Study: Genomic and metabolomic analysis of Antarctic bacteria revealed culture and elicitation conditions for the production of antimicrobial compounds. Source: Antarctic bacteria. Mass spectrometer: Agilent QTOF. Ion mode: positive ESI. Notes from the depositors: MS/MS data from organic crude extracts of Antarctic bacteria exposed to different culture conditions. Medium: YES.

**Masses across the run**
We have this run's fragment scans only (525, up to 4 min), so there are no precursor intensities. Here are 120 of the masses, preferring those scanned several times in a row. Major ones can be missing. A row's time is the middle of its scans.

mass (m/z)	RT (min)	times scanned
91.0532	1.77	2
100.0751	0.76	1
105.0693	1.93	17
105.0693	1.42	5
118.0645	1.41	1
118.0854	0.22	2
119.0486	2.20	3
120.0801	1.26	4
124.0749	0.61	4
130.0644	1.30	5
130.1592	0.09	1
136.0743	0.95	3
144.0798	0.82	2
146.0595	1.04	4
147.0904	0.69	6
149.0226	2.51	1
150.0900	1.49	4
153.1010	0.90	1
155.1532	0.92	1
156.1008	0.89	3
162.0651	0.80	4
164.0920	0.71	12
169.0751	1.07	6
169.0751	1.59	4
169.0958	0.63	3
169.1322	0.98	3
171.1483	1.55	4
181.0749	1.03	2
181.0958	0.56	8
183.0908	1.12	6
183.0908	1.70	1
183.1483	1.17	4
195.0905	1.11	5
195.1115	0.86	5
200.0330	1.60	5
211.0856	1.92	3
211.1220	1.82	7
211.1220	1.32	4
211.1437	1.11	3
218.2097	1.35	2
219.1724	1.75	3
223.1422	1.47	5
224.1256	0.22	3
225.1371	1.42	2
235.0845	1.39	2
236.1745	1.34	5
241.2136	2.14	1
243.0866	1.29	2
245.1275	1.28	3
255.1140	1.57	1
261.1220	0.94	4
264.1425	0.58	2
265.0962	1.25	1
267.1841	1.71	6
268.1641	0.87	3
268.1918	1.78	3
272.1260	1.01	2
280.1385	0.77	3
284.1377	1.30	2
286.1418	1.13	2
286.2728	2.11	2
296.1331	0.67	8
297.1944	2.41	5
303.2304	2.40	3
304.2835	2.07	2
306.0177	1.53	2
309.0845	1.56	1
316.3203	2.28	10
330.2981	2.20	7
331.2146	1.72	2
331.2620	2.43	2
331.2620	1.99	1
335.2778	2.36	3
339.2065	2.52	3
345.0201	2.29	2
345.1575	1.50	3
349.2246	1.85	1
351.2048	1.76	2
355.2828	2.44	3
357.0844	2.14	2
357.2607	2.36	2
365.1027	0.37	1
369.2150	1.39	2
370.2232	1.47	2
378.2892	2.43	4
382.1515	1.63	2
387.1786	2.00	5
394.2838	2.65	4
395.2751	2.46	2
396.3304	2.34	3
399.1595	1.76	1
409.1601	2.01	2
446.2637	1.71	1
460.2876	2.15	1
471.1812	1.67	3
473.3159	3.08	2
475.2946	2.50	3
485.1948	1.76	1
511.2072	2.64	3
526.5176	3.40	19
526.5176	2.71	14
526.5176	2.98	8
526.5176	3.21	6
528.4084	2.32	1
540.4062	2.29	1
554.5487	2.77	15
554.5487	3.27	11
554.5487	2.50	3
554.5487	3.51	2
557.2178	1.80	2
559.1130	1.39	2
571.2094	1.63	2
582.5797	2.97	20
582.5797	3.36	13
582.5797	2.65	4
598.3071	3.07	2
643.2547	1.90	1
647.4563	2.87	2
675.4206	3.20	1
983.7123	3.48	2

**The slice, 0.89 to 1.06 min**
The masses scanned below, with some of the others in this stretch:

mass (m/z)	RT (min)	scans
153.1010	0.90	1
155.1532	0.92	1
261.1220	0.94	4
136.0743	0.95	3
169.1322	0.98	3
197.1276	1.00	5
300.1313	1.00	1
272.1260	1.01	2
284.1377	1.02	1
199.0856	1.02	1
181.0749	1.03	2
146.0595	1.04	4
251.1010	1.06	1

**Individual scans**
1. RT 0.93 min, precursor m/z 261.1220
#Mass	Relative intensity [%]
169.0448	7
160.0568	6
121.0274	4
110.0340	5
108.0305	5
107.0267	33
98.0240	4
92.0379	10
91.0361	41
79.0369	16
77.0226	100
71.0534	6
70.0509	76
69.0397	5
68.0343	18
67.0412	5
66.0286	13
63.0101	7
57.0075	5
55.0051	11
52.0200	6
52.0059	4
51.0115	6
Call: [M+H]+ of C14H16N2O3; probably cyclo(tyrosyl-prolyl), O=C1NC(Cc2ccc(O)cc2)C(=O)N2CCCC12 or a near isomer. (p = 0.86) Class: Carboxylic acids and derivatives. This scan alone may not settle the call.

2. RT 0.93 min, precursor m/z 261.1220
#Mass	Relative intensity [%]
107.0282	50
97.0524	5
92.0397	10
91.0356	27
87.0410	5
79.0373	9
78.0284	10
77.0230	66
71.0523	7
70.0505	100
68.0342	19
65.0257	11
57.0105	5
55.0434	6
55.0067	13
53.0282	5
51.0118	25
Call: Ion formula C14H17N2O3+; adduct and structure open. This scan alone may not settle the call.

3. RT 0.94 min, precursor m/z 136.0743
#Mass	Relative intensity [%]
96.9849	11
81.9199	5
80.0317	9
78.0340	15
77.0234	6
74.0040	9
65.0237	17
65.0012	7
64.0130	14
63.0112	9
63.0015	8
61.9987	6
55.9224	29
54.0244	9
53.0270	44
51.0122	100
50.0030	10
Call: Best ion formula, uncertain: C8H10NO+. This scan alone may not settle the call. Some main peaks are unassigned, so the spectrum may be mixed.

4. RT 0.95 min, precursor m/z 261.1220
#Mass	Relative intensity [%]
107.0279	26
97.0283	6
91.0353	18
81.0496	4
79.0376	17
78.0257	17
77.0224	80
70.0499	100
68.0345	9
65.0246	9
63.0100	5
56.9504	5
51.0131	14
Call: Ion formula C14H17N2O3+; adduct and structure open. This scan alone may not settle the call.

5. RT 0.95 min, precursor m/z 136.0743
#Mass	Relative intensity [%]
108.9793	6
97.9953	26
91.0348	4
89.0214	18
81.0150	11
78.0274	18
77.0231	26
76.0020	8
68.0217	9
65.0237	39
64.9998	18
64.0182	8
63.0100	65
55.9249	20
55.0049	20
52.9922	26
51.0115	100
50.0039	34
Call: Peaks explained: 64.0182 C4H2N+, 50.0039 C3N+. Best ion formula, uncertain: C8H10NO+. (p = 0.51)

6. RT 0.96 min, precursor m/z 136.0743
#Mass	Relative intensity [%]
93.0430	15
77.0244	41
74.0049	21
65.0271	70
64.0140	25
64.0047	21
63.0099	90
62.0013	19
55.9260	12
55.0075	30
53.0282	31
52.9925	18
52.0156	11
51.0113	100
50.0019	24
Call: Best ion formula, uncertain: C8H10NO+. This scan alone may not settle the call. (p = 0.79)

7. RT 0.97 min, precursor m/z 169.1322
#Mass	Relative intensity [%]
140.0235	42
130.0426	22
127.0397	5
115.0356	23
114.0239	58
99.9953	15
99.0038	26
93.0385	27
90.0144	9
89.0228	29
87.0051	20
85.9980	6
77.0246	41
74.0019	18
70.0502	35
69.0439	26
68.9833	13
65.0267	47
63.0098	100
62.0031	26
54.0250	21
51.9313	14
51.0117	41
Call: Fragments with one fitting formula: 69.0439 C3H5N2+. No confident formula. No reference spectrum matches.

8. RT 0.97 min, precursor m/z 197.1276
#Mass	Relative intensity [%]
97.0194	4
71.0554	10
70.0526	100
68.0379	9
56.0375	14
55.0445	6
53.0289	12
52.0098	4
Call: Best ion formula, uncertain: C10H17N2O2+. (p = 0.85). Class: Carboxylic acids and derivatives. This scan alone may not settle the call.
Chance of each structure for C10H16N2O2 [M+H]+:
2-(pyrrolidine-1-carbonyl)pyrrolidine-1-carbaldehyde, O=CN1CCCC1C(=O)N1CCCC1, p=13%
not listed, p=87%

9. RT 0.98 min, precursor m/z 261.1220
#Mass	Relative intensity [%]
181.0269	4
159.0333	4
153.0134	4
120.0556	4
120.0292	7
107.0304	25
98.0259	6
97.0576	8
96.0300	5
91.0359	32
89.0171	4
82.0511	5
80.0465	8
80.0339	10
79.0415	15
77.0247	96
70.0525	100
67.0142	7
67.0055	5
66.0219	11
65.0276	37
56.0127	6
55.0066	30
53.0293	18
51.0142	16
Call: Ion C14H17N2O3+, likely [M+H]+ of C14H16N2O3; structure open. This scan alone may not settle the call. (p = 0.79)

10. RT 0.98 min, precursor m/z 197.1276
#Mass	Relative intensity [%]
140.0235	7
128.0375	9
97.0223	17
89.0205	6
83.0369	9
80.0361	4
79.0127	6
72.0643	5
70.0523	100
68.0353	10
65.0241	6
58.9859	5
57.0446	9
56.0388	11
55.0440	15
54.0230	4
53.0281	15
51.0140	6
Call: Best ion formula, uncertain: C10H17N2O2+. This scan alone may not settle the call. (p = 0.71)

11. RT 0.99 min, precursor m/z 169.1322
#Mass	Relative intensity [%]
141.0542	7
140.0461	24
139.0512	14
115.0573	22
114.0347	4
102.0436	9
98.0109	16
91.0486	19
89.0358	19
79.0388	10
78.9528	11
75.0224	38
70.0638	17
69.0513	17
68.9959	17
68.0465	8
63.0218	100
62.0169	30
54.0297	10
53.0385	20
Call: Best ion formula, uncertain: C9H17N2O+. This ion alone may not settle the call. Some main peaks are unassigned, so the spectrum may be mixed.

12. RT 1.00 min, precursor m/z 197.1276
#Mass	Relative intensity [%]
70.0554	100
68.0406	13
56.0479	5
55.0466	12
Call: Best ion formula, uncertain: C10H17N2O2+. This scan alone may not settle the call. Some main peaks are unassigned, so the spectrum may be mixed.

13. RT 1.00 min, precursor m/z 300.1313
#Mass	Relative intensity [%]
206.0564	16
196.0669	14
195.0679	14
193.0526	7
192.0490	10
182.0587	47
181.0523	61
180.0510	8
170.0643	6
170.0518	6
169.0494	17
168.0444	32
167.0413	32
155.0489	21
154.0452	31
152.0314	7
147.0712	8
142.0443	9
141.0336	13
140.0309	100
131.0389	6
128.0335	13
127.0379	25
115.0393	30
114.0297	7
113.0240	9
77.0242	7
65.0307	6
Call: Best ion formula, uncertain: C16H18N3O3+. This scan alone may not settle the call. (p = 0.63)

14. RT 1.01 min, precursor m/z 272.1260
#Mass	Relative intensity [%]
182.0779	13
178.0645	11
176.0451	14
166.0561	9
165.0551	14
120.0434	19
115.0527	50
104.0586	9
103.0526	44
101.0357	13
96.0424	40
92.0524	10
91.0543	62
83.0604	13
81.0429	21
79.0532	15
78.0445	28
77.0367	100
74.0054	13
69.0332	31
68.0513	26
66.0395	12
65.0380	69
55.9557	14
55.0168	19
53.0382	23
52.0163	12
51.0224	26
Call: Fragment formulas: 115.0527 C9H7+, 103.0526 C8H7+, 91.0543 C7H7+, 77.0367 C6H5+, 69.0332 C4H5O+, 65.0380 C5H5+. Best ion formula, uncertain: C16H18NO3+. (p = 0.57)

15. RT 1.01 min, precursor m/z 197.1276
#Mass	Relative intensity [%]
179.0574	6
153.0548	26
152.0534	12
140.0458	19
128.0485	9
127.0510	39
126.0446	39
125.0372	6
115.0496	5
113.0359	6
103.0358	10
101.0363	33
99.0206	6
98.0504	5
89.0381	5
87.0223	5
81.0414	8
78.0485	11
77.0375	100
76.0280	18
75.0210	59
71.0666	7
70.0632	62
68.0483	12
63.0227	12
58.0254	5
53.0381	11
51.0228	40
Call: Ion C10H17N2O2+, likely [M+H]+ of C10H16N2O2; structure open. Some main peaks are unassigned, so the spectrum may be mixed.

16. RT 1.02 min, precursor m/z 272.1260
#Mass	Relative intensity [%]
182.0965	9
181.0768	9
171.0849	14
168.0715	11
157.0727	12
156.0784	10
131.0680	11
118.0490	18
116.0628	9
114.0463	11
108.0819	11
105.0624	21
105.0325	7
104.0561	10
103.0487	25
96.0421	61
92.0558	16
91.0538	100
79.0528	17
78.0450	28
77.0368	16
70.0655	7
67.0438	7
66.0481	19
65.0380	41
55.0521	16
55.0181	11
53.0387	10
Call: Fragments with one fitting formula: 118.0490 C4H8NO3+, 108.0819 C7H10N+, 70.0655 C4H8N+, 55.0181 C3H3O+, 53.0387 C4H5+. No confident formula. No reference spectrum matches.

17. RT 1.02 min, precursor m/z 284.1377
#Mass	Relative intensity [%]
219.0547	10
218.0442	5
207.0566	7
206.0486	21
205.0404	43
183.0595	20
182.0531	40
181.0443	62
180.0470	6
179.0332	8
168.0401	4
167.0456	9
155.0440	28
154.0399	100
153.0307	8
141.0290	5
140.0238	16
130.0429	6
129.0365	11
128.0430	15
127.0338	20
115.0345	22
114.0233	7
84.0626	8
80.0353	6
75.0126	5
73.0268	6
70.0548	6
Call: Ion formula C16H18N3O2+; adduct and structure open. This scan alone may not settle the call. Some main peaks are unassigned, so the spectrum may be mixed.

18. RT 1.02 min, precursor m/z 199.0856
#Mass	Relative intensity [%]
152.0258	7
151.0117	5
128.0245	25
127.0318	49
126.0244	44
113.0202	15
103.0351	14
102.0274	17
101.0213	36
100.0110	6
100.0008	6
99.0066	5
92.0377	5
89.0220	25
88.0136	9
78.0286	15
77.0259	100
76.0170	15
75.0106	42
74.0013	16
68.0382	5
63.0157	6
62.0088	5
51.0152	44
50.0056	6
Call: Ion formula C12H11N2O+; adduct and structure open. This scan alone may not settle the call. Some main peaks are unassigned, so the spectrum may be mixed.

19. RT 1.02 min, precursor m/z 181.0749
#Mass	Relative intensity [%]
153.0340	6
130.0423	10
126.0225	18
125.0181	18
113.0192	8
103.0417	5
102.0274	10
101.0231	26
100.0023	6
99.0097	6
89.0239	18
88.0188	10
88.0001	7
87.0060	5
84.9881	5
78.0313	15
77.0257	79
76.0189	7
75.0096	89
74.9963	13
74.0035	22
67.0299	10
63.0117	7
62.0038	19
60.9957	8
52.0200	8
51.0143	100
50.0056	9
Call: Ion formula C12H9N2+; adduct and structure open. This scan alone may not settle the call. (p = 0.94)

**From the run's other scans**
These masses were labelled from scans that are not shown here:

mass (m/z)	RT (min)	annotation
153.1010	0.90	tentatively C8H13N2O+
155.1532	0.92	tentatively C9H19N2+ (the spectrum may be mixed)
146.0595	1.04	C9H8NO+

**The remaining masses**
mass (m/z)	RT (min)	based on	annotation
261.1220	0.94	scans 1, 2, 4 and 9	likely cyclo(tyrosyl-prolyl) or an isomer, C14H16N2O3 [M+H]+
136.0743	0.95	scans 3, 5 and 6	tentatively C8H10NO+ (the spectrum may be mixed)
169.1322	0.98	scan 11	tentatively C9H17N2O+ (the spectrum may be mixed)
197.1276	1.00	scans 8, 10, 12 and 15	probably C10H16N2O2 [M+H]+ (the spectrum may be mixed)
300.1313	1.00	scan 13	tentatively C16H18N3O3+
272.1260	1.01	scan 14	tentatively C16H18NO3+
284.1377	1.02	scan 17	probably C16H18N3O2+ (the spectrum may be mixed)
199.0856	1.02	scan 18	probably C12H11N2O+ (the spectrum may be mixed)
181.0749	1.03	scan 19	probably C12H9N2+
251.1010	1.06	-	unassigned